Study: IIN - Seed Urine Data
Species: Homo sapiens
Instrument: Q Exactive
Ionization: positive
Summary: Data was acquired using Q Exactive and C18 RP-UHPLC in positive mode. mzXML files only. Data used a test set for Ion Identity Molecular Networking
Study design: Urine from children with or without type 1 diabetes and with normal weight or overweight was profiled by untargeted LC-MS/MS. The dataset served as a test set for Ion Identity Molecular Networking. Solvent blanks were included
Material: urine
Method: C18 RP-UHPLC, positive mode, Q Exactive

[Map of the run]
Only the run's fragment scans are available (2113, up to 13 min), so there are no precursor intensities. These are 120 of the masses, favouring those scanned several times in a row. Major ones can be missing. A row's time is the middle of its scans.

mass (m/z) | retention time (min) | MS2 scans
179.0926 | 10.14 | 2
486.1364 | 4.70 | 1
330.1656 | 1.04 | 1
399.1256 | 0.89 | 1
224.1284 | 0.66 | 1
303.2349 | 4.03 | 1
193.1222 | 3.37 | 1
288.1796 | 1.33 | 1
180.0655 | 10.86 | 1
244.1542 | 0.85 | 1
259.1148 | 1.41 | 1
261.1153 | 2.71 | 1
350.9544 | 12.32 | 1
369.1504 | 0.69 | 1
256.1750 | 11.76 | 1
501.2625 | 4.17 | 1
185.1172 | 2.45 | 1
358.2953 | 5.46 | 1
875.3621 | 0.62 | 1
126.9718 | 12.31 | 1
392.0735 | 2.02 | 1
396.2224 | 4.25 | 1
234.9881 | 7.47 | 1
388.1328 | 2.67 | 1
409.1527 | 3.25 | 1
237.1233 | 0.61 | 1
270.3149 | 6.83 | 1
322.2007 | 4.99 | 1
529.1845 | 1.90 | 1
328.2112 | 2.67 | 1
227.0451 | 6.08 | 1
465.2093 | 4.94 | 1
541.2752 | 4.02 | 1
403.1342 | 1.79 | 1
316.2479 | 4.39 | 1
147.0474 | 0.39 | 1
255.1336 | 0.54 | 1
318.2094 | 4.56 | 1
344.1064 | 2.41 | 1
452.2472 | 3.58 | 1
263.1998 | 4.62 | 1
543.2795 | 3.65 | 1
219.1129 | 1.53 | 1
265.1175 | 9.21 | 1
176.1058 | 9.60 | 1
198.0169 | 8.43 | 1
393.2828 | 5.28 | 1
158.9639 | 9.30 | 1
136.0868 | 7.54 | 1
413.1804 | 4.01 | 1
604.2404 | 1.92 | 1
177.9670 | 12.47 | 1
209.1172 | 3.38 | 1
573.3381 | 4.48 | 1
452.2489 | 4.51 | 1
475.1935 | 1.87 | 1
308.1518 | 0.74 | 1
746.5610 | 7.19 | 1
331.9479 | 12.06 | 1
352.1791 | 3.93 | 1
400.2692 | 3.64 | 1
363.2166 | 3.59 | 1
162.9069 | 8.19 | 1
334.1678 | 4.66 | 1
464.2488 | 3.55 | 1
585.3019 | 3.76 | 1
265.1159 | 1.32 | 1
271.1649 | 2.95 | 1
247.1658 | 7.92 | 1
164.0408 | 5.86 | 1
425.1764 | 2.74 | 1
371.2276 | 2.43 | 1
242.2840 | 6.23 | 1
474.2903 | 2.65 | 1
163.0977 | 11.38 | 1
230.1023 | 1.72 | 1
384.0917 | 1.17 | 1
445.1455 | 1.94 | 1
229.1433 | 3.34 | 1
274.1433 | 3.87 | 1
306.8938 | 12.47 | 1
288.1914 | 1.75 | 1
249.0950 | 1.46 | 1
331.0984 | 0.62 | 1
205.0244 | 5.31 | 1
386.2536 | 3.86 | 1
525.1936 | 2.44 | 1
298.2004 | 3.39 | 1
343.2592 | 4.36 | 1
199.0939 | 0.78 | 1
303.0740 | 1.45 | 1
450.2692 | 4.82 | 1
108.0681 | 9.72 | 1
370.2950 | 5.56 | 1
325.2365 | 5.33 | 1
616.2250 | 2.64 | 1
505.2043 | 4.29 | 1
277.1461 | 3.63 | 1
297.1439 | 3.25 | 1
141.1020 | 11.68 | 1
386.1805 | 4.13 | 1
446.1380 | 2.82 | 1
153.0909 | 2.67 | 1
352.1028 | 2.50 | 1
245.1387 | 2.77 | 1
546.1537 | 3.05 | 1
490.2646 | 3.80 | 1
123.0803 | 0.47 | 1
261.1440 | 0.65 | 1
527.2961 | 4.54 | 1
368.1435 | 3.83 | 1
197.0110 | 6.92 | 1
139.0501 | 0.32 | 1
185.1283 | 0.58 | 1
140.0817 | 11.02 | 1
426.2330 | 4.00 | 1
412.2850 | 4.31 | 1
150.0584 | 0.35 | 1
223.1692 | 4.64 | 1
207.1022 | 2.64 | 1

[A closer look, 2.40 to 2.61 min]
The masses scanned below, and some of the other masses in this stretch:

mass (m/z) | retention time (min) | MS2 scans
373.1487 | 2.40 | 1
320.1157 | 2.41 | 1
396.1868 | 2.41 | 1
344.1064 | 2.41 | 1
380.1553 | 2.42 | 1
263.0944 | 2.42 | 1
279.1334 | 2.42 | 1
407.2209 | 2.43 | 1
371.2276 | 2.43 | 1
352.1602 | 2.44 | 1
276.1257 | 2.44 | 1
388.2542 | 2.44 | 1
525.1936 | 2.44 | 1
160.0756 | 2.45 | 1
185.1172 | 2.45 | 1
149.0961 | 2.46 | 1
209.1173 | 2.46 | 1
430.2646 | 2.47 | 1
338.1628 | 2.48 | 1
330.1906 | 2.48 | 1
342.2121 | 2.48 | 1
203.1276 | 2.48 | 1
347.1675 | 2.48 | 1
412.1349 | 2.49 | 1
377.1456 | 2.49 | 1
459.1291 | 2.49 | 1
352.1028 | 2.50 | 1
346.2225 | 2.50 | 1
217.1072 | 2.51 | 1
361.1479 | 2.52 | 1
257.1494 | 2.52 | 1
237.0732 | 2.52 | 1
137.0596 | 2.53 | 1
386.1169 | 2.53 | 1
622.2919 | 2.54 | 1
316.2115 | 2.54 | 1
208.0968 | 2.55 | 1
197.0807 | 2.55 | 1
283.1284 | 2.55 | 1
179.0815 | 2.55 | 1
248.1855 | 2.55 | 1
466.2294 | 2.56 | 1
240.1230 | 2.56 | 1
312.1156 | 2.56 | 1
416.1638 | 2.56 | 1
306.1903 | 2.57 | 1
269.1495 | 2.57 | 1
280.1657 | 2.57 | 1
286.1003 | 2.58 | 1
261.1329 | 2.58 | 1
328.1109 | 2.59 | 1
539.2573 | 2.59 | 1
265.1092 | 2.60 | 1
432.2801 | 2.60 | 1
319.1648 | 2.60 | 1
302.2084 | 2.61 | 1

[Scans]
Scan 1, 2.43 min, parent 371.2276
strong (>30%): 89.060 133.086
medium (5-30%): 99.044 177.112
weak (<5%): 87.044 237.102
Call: [M+H]+ of C16H34O9, probably Octaethylene glycol, OCCOCCOCCOCCOCCOCCOCCOCCO. Class: Organooxygen compounds.
Peak assignments:
  177.112: C8H17O4+
  133.086: C6H13O3+
  99.044: C5H7O2+
  89.060: C4H9O2+
  87.044: C4H7O2+
Structure candidates for C16H34O9 [M+H]+, most likely first:
  Octaethylene glycol, OCCOCCOCCOCCOCCOCCOCCOCCO, p=0.90
  other, p=0.10

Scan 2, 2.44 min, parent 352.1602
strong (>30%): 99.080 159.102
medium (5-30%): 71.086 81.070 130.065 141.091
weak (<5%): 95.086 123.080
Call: The ion is C14H26NO9+.
Peak assignments:
  159.102: C8H15O3+
  141.091: C8H13O2+
  123.080: C8H11O+
  99.080: C6H11O+
  95.086: C7H11+
  81.070: C6H9+
  71.086: C5H11+

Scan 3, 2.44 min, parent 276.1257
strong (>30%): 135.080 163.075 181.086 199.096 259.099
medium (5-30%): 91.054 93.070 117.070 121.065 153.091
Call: The ion is C12H22NO4S+.
Peak assignments:
  259.099: C12H19O4S+
  199.096: C10H15O4+
  181.086: C10H13O3+
  163.075: C10H11O2+
  153.091: C9H13O2+
  135.080: C9H11O+
  121.065: C8H9O+
  117.070: C9H9+
  93.070: C7H9+
  91.054: C7H7+

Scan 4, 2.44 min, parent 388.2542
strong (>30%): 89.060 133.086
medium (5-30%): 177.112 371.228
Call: Comes out with scan 1, and the two masses fit one molecule, C16H34O9, as [M+H]+ there and [M+NH4]+ here. Best structure, with high confidence: Octaethylene glycol, OCCOCCOCCOCCOCCOCCOCCOCCO (C16H34O9, [M+NH4]+).
Peak assignments:
  371.228: C16H35O9+
  177.112: C8H17O4+
  133.086: C6H13O3+
  89.060: C4H9O2+
Structure candidates for C16H34O9 [M+NH4]+, most likely first:
  Octaethylene glycol, OCCOCCOCCOCCOCCOCCOCCOCCO, p=0.90
  other, p=0.10

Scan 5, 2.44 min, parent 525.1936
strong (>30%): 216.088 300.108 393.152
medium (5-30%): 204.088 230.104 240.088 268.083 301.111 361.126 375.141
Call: Tentatively COC(=O)NC(C(=O)OC)C(O)Cc1c(C)nc2n(C)c3c(ncn3C3OC(CO)C(O)C3O)c(=O)n12 (C21H28N6O10, [M+H]+). Class: Purine nucleosides.
Peak assignments:
  393.152: C16H21N6O6+
  240.088: C12H10N5O+
  230.104: C11H12N5O+
  216.088: C10H10N5O+
  204.088: C9H10N5O+
Structure candidates for C21H28N6O10 [M+H]+, most likely first:
  COC(=O)NC(C(=O)OC)C(O)Cc1c(C)nc2n(C)c3c(ncn3C3OC(CO)C(O)C3O)c(=O)n12, p=0.59
  other, p=0.41

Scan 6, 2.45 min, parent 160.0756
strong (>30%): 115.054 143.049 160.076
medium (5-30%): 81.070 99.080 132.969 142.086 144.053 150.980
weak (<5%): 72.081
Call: The ion is C10H10NO+.
Peak assignments:
  160.076: C10H10NO+ (precursor)
  143.049: C10H7O+
  115.054: C9H7+

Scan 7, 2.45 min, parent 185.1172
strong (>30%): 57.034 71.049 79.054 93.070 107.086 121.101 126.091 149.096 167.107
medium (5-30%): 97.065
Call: The ion is C10H17O3+.
Peak assignments:
  167.107: C10H15O2+
  149.096: C10H13O+
  121.101: C9H13+
  107.086: C8H11+
  97.065: C6H9O+
  93.070: C7H9+
  79.054: C6H7+
  71.049: C4H7O+
  57.034: C3H5O+

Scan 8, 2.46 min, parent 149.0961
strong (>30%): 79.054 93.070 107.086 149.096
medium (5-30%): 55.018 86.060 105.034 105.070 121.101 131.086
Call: The ion is C10H13O+.
Peak assignments:
  149.096: C10H13O+ (precursor)
  131.086: C10H11+
  121.101: C9H13+
  107.086: C8H11+
  105.070: C8H9+
  105.034: C7H5O+
  93.070: C7H9+
  79.054: C6H7+
  55.018: C3H3O+

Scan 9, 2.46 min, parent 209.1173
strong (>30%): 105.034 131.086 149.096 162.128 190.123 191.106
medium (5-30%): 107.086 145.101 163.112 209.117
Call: The ion is C12H17O3+.
Peak assignments:
  209.117: C12H17O3+ (precursor)
  191.106: C12H15O2+
  163.112: C11H15O+
  149.096: C10H13O+
  145.101: C11H13+
  131.086: C10H11+
  107.086: C8H11+
  105.034: C7H5O+

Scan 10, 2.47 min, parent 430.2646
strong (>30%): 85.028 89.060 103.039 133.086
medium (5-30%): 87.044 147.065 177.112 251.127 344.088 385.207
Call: Ion C18H40NO10+, likely [M+NH4]+ of C18H36O10; structure open.
Peak assignments:
  385.207: C16H33O10+
  177.112: C8H17O4+
  147.065: C6H11O4+
  133.086: C6H13O3+
  103.039: C4H7O3+
  89.060: C4H9O2+
  87.044: C4H7O2+
  85.028: C4H5O2+
Structure candidates for C18H36O10 [M+NH4]+, most likely first:
  CCOC(=O)COCCOCCOCCOCCOCCOCCOCCO, p=0.35
  COC(=O)CCOCCOCCOCCOCCOCCOCCOCCO, p=0.13
  other, p=0.52

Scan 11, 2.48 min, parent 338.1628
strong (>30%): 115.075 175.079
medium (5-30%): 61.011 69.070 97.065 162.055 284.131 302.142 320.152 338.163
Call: Ion formula probably C14H28NO6S+.
Peak assignments:
  338.163: C14H28NO6S+ (precursor)
  320.152: C14H26NO5S+
  302.142: C14H24NO4S+
  284.131: C14H22NO3S+
  175.079: C8H15O2S+
  162.055: C9H8NO2+
  115.075: C6H11O2+
  97.065: C6H9O+
  69.070: C5H9+
  61.011: C2H5S+

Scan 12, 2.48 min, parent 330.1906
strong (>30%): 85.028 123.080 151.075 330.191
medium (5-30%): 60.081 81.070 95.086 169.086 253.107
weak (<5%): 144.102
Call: Ion C16H28NO6+, likely [M+H]+ of C16H27NO6; structure open. Class: Fatty Acyls.
Peak assignments:
  330.191: C16H28NO6+ (precursor)
  253.107: C13H17O5+
  169.086: C9H13O3+
  151.075: C9H11O2+
  144.102: C7H14NO2+
  123.080: C8H11O+
  95.086: C7H11+
  85.028: C4H5O2+
  81.070: C6H9+
  60.081: C3H10N+

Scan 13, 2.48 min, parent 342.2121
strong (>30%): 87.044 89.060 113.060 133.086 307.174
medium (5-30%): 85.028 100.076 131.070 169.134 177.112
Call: Ion C14H32NO8+, likely [M+NH4]+ of C14H28O8; structure open.
Peak assignments:
  307.174: C14H27O7+
  177.112: C8H17O4+
  133.086: C6H13O3+
  131.070: C6H11O3+
  113.060: C6H9O2+
  89.060: C4H9O2+
  87.044: C4H7O2+
  85.028: C4H5O2+

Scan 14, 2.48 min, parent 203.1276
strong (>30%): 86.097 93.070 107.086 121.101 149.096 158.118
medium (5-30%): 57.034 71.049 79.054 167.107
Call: Neutral losses: 2 H2O to 167.107, 3 H2O to 149.096. Fragments with one fitting formula: 158.118 C8H16NO2+, 86.097 C5H12N+, 71.049 C4H7O+, 57.034 C3H5O+. Possible markers: 86.097 (leucine or isoleucine immonium).

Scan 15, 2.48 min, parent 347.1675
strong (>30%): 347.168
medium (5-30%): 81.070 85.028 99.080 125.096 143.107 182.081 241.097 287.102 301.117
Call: Elutes with scan 13, and the two masses fit one molecule, C14H28O8, as [M+NH4]+ there and [M+Na]+ here. So this ion is probably C14H28NaO8+.

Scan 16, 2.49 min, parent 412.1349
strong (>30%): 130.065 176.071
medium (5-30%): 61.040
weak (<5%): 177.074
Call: Tentative formulas, best first: C17H22N3O9+, score 0.89. Top candidate: [M+H]+ of C17H21N3O9. Assuming C17H22N3O9+: fragment formulas: 176.071 C10H10NO2+, 130.065 C9H8N+.

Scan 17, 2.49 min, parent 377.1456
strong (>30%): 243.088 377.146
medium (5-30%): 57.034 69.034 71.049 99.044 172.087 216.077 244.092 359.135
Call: Neutral formula C17H20N4O6 ([M+H]+); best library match Riboflavin, SMILES Cc1cc2nc3c(O)nc(=O)nc-3n(CC(O)C(O)C(O)CO)c2cc1C.
Peak assignments:
  377.146: C17H21N4O6+ (precursor)
  359.135: C17H19N4O5+
  243.088: C12H11N4O2+
  216.077: C11H10N3O2+
  172.087: C10H10N3+
  99.044: C5H7O2+
  71.049: C4H7O+
  69.034: C4H5O+
  57.034: C3H5O+

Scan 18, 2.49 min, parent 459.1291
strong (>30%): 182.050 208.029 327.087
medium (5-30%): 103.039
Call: [M+H]+ of C16H22N6O8S, probably CSc1nc(NC(=O)NC(C(=O)O)C(C)O)c2ncn(C3OC(CO)C(O)C3O)c2n1.
Peak assignments:
  327.087: C11H15N6O4S+
  208.029: C7H6N5OS+
  182.050: C6H8N5S+
  103.039: C4H7O3+
Structure candidates for C16H22N6O8S [M+H]+, most likely first:
  CSc1nc(NC(=O)NC(C(=O)O)C(C)O)c2ncn(C3OC(CO)C(O)C3O)c2n1, p=0.74
  other, p=0.26

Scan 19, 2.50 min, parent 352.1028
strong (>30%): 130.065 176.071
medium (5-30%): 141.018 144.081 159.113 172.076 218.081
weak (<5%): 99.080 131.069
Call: Ion C16H18NO8+, likely [M+H]+ of C16H17NO8; structure open.
Peak assignments:
  218.081: C12H12NO3+
  176.071: C10H10NO2+
  172.076: C11H10NO+
  144.081: C10H10N+
  141.018: C6H5O4+
  130.065: C9H8N+
  99.080: C6H11O+
Structure candidates for C16H17NO8 [M+H]+, most likely first:
  O=C(O)Cc1cn(C2OC(C(=O)O)C(O)C(O)C2O)c2ccccc12 (in silico), p=0.19
  Indolylacetylglucuronide, O=C(Cc1c[nH]c2ccccc12)OC1OC(C(=O)O)C(O)C(O)C1O, p=0.04
  other, p=0.77

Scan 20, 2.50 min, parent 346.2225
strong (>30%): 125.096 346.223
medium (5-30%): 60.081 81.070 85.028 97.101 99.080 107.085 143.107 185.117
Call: acylcarnitine; CAR 10:1;O2; C17H31NO6; [M+H]+.
Peak assignments:
  346.223: C17H32NO6+ (precursor)
  185.117: C10H17O3+
  143.107: C8H15O2+
  125.096: C8H13O+
  107.085: C8H11+
  99.080: C6H11O+
  97.101: C7H13+
  85.028: C4H5O2+
  81.070: C6H9+
  60.081: C3H10N+

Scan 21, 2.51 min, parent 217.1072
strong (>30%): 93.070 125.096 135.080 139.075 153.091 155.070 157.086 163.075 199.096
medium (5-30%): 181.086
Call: The ion is C10H17O5+.
Peak assignments:
  199.096: C10H15O4+
  181.086: C10H13O3+
  163.075: C10H11O2+
  157.086: C8H13O3+
  155.070: C8H11O3+
  153.091: C9H13O2+
  139.075: C8H11O2+
  135.080: C9H11O+
  125.096: C8H13O+
  93.070: C7H9+

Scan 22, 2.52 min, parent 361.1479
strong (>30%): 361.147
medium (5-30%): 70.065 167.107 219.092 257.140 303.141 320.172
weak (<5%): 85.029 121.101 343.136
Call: Fragments with one fitting formula: 121.101 C9H13+, 85.029 C4H5O2+, 70.065 C4H8N+. Possible markers: 70.065 (proline immonium).

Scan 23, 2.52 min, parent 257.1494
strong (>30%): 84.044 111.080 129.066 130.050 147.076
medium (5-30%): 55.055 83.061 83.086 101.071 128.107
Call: Ion C12H21N2O4+, likely [M+H]+ of C12H20N2O4; structure open.
Peak assignments:
  147.076: C5H11N2O3+
  130.050: C5H8NO3+
  129.066: C5H9N2O2+
  128.107: C7H14NO+
  111.080: C7H11O+
  101.071: C4H9N2O+
  84.044: C4H6NO+
  83.086: C6H11+
  83.061: C4H7N2+
  55.055: C4H7+
Structure candidates for C12H20N2O4 [M+H]+, most likely first:
  N(2)-[(2E)-3-methylhex-2-enoyl]-glutamine, CCCC(C)=CC(=O)NC(CCC(N)=O)C(=O)O, p=0.17
  5-amino-2-(hept-2-enoylamino)-5-oxopentanoic acid, CCCCC=CC(=O)NC(CCC(N)=O)C(=O)O (in silico), p=0.06
  other, p=0.77

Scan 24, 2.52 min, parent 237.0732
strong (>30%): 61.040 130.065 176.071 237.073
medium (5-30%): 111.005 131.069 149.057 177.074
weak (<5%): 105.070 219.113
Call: Ion formula probably C10H14NaO5+. Some main peaks are unassigned, so the spectrum may be mixed.

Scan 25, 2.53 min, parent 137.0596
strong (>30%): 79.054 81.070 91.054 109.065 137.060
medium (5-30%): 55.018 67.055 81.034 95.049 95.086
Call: The ion is C8H9O2+.
Peak assignments:
  137.060: C8H9O2+ (precursor)
  109.065: C7H9O+
  95.049: C6H7O+
  91.054: C7H7+
  81.070: C6H9+
  81.034: C5H5O+
  79.054: C6H7+
  67.055: C5H7+
  55.018: C3H3O+

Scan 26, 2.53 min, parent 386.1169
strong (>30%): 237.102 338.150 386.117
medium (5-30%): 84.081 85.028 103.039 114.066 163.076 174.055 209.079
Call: Tentative formulas, best first: C19H20N3O4S+, score 0.80. Top candidate: [M+H]+ of C19H19N3O4S. Assuming C19H20N3O4S+: fragment formulas: 338.150 C19H20N3O3+, 237.102 C15H13N2O+, 174.055 C10H8NO2+, 163.076 C10H11O2+, 114.066 C4H8N3O+, 103.039 C4H7O3+, 85.028 C4H5O2+, 84.081 C5H10N+.

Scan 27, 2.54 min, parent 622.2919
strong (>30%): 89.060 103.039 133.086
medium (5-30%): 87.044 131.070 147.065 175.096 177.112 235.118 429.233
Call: Ion C24H48NO17+, likely [M+NH4]+ of C24H44O17; structure open.
Peak assignments:
  429.233: C18H37O11+
  235.118: C10H19O6+
  177.112: C8H17O4+
  175.096: C8H15O4+
  147.065: C6H11O4+
  133.086: C6H13O3+
  131.070: C6H11O3+
  103.039: C4H7O3+
  89.060: C4H9O2+
  87.044: C4H7O2+
Structure candidates for C24H44O17 [M+NH4]+, most likely first:
  O=C(COCCOCCOCCOCCOCCOCCOCCOCCO)OC1OC(C(=O)O)C(O)C(O)C1O (in silico), p=0.14
  other, p=0.86

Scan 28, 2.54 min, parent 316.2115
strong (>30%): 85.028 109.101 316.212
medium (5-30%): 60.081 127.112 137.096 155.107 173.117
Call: Tentatively the lipid CAR 9:1;O (C16H29NO5, [M+H]+).
Peak assignments:
  316.212: C16H30NO5+ (precursor)
  173.117: C9H17O3+
  155.107: C9H15O2+
  137.096: C9H13O+
  127.112: C8H15O+
  109.101: C8H13+
  85.028: C4H5O2+
  60.081: C3H10N+

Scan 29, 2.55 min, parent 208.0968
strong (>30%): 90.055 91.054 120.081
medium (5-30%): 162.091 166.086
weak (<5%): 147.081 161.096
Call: Ion C11H14NO3+, likely [M+H]+ of C11H13NO3; structure open.
Peak assignments:
  166.086: C9H12NO2+
  162.091: C10H12NO+
  147.081: C10H11O+
  120.081: C8H10N+
  91.054: C7H7+
  90.055: C3H8NO2+
Structure candidates for C11H13NO3 [M+H]+, most likely first:
  phenylacetylalanine, CC(NC(=O)Cc1ccccc1)C(=O)O, p=0.20
  other, p=0.80

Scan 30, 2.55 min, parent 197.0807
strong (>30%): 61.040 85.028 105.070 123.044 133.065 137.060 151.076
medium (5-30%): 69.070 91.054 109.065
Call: The ion is C10H13O4+.
Peak assignments:
  151.076: C9H11O2+
  137.060: C8H9O2+
  133.065: C9H9O+
  123.044: C7H7O2+
  109.065: C7H9O+
  105.070: C8H9+
  91.054: C7H7+
  85.028: C4H5O2+
  69.070: C5H9+

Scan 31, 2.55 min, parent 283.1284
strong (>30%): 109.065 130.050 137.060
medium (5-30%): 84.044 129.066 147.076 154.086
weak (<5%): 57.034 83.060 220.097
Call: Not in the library, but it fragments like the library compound (CC=CC=CC(=O)NC(CCC(N)=O)C(=O)O) offset by +42.0106 = +C2H2O. That gives C13H18N2O5 ([M+H]+). The link is tentative.
Peak assignments:
  154.086: C8H12NO2+
  147.076: C5H11N2O3+
  137.060: C8H9O2+
  130.050: C5H8NO3+
  129.066: C5H9N2O2+
  109.065: C7H9O+
  84.044: C4H6NO+
  83.060: C4H7N2+
  57.034: C3H5O+

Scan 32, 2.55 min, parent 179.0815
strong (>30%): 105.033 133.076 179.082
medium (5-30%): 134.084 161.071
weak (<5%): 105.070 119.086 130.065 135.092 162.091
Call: The ion is C9H11N2O2+.
Peak assignments:
  179.082: C9H11N2O2+ (precursor)
  161.071: C9H9N2O+
  135.092: C8H11N2+
  134.084: C8H10N2+•
  133.076: C8H9N2+
  105.070: C8H9+
  105.033: C7H5O+

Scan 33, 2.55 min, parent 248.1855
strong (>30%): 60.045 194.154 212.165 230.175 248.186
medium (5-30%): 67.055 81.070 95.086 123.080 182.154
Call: Tentatively the lipid SPB 12:1;O4 (C12H25NO4, [M+H]+).
Peak assignments:
  248.186: C12H26NO4+ (precursor)
  230.175: C12H24NO3+
  212.165: C12H22NO2+
  194.154: C12H20NO+
  182.154: C11H20NO+
  123.080: C8H11O+
  95.086: C7H11+
  81.070: C6H9+
  67.055: C5H7+
  60.045: C2H6NO+

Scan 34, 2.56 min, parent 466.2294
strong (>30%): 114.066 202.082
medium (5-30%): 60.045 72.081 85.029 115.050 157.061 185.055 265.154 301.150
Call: Ion C21H32N5O7+, likely [M+H]+ of C21H31N5O7; structure open. Class: Polypeptides.
Peak assignments:
  301.150: C12H21N4O5+
  265.154: C14H21N2O3+
  202.082: C7H12N3O4+
  185.055: C7H9N2O4+
  157.061: C6H9N2O3+
  115.050: C4H7N2O2+
  114.066: C4H8N3O+
  85.029: C4H5O2+
  72.081: C4H10N+
  60.045: C2H6NO+
Structure candidates for C21H31N5O7 [M+H]+, most likely first:
  CC(C)C(NC(=O)C(CC(N)=O)NC(=O)C(N)CO)C(=O)NC(Cc1ccccc1)C(=O)O (in silico), p=0.22
  other, p=0.78

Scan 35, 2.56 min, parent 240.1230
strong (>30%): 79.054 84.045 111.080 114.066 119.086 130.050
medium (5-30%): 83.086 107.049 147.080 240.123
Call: Appears at about the same time as scan 23, and together they fit one molecule, C12H20N2O4, as [M+H]+ there and [M+H-NH3]+ here. That would make the ion C12H18NO4+.
Peak assignments:
  240.123: C12H18NO4+ (precursor)
  147.080: C10H11O+
  130.050: C5H8NO3+
  119.086: C9H11+
  111.080: C7H11O+
  107.049: C7H7O+
  84.045: C4H6NO+
  83.086: C6H11+
  79.054: C6H7+

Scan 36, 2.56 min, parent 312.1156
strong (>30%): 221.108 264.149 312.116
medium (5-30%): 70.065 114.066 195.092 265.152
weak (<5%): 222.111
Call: Tentatively 6-piperazin-1-ylbenzo[b][1,4]benzothiazepine 11-oxide, O=S1c2ccccc2N=C(N2CCNCC2)c2ccccc21 or a related isomer (C17H17N3OS, [M+H]+).
Peak assignments:
  312.116: C17H18N3OS+ (precursor)
  264.149: C17H18N3+
  221.108: C15H13N2+
  195.092: C13H11N2+
  114.066: C4H8N3O+
  70.065: C4H8N+
Structure candidates for C17H17N3OS [M+H]+, most likely first:
  6-piperazin-1-ylbenzo[b][1,4]benzothiazepine 11-oxide, O=S1c2ccccc2N=C(N2CCNCC2)c2ccccc21, p=0.45
  other, p=0.55

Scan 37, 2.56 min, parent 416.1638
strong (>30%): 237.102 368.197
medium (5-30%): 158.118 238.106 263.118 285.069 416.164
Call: Tentatively O=S1c2cc(O)ccc2N=C(N2CCN(CCOCCO)CC2)c2ccccc21 (C21H25N3O4S, [M+H]+).
Peak assignments:
  416.164: C21H26N3O4S+ (precursor)
  368.197: C21H26N3O3+
  285.069: C15H13N2O2S+
  263.118: C17H15N2O+
  237.102: C15H13N2O+
  158.118: C8H16NO2+
Structure candidates for C21H25N3O4S [M+H]+, most likely first:
  O=S1c2cc(O)ccc2N=C(N2CCN(CCOCCO)CC2)c2ccccc21, p=0.54
  O=S1c2ccccc2N=C(N2CCN(CCOCCO)CC2)c2cc(O)ccc21 (in silico), p=0.03
  other, p=0.43

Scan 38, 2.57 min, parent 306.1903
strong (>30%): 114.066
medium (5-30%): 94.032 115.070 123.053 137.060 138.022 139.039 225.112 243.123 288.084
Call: Ion formula probably C14H28NO6+. This spectrum alone may not be enough to confirm it.

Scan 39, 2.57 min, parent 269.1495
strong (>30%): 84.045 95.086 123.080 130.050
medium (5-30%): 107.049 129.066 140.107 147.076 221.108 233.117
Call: Ion C13H21N2O4+, likely [M+H]+ of C13H20N2O4; structure open.
Peak assignments:
  147.076: C5H11N2O3+
  140.107: C8H14NO+
  130.050: C5H8NO3+
  129.066: C5H9N2O2+
  123.080: C8H11O+
  107.049: C7H7O+
  95.086: C7H11+
  84.045: C4H6NO+

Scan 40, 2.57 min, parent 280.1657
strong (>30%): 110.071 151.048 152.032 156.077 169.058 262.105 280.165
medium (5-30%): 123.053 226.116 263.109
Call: Ion C14H22N3O3+, likely [M+H]+ of C14H21N3O3; structure open.

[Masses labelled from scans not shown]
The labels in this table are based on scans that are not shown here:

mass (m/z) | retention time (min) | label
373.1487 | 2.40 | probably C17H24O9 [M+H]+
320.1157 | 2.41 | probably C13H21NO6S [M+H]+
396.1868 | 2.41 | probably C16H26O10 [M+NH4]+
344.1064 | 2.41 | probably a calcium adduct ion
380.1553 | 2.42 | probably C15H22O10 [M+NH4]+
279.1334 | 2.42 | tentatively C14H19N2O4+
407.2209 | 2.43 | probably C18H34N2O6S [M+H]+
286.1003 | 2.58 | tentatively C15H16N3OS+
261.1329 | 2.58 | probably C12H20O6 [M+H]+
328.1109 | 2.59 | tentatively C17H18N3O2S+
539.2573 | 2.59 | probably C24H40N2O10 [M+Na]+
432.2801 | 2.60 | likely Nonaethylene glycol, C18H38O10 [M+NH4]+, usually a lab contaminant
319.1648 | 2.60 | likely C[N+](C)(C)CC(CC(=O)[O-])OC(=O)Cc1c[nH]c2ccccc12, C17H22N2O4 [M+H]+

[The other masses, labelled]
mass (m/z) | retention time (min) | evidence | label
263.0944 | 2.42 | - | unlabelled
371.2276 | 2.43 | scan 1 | likely Octaethylene glycol, C16H34O9 [M+H]+, usually a lab contaminant
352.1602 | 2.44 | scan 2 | C14H26NO9+
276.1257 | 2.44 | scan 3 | C12H22NO4S+
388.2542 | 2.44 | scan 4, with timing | probably [M+NH4]+ of the molecule that gives 371.2276 (likely Octaethylene glycol), usually a lab contaminant
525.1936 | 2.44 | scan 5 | tentatively COC(=O)NC(C(=O)OC)C(O)Cc1c(C)nc2n(C)c3c(ncn3C3OC(CO)C(O)C3O)c(=O)n12, C21H28N6O10 [M+H]+
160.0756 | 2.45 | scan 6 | C10H10NO+
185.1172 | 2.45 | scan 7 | C10H17O3+
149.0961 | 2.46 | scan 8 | C10H13O+
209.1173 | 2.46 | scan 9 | C12H17O3+
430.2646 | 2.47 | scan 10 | probably C18H36O10 [M+NH4]+
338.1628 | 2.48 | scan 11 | tentatively C14H28NO6S+
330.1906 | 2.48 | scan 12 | probably C16H27NO6 [M+H]+
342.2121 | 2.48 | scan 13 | probably C14H28O8 [M+NH4]+
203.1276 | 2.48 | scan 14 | unlabelled
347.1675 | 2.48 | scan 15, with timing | probably [M+Na]+ of the molecule that gives 342.2121 (C14H28O8)
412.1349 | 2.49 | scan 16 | unlabelled
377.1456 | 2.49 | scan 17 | putatively Riboflavin, C17H20N4O6 [M+H]+
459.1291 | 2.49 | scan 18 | likely CSc1nc(NC(=O)NC(C(=O)O)C(C)O)c2ncn(C3OC(CO)C(O)C3O)c2n1, C16H22N6O8S [M+H]+
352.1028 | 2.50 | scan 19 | probably C16H17NO8 [M+H]+
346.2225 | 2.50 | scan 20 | CAR 10:1;O2, C17H31NO6 [M+H]+
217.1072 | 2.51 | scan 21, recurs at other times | C10H17O5+ (perhaps background, or a peak's tail)
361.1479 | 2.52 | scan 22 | unlabelled
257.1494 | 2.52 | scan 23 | probably C12H20N2O4 [M+H]+
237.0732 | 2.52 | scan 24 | tentatively C10H14NaO5+ (the spectrum may be mixed)
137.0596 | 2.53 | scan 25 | C8H9O2+
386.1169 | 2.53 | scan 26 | unlabelled
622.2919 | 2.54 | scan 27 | probably C24H44O17 [M+NH4]+
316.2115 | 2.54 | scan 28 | tentatively CAR 9:1;O, C16H29NO5 [M+H]+
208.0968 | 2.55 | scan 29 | probably C11H13NO3 [M+H]+
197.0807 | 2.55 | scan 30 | C10H13O4+
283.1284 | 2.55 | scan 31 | probably C13H18N2O5 [M+H]+
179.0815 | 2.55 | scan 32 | C9H11N2O2+
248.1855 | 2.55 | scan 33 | tentatively SPB 12:1;O4, C12H25NO4 [M+H]+
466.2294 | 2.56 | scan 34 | probably C21H31N5O7 [M+H]+
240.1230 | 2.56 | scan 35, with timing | probably [M+H-NH3]+ of the molecule that gives 257.1494 (C12H20N2O4)
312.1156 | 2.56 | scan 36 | tentatively 6-piperazin-1-ylbenzo[b][1,4]benzothiazepine 11-oxide or an isomer, C17H17N3OS [M+H]+
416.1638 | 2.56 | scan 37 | tentatively O=S1c2cc(O)ccc2N=C(N2CCN(CCOCCO)CC2)c2ccccc21, C21H25N3O4S [M+H]+
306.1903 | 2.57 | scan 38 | tentatively C14H28NO6+
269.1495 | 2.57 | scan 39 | probably C13H20N2O4 [M+H]+
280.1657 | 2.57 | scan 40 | probably C14H21N3O3 [M+H]+
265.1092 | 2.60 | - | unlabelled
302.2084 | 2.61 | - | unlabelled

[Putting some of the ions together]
- At 2.43 min, 2 masses probably come from one molecule, likely Octaethylene glycol (C16H34O9), usually a lab contaminant: 371.2276 [M+H]+ and 388.2542 [M+NH4]+.
- At 2.48 min, 2 masses probably come from one molecule, C14H28O8: 342.2121 [M+NH4]+ and 347.1675 [M+Na]+.
- At 2.52 min, 2 masses probably come from one molecule, C12H20N2O4: 257.1494 [M+H]+ and 240.1230 [M+H-NH3]+.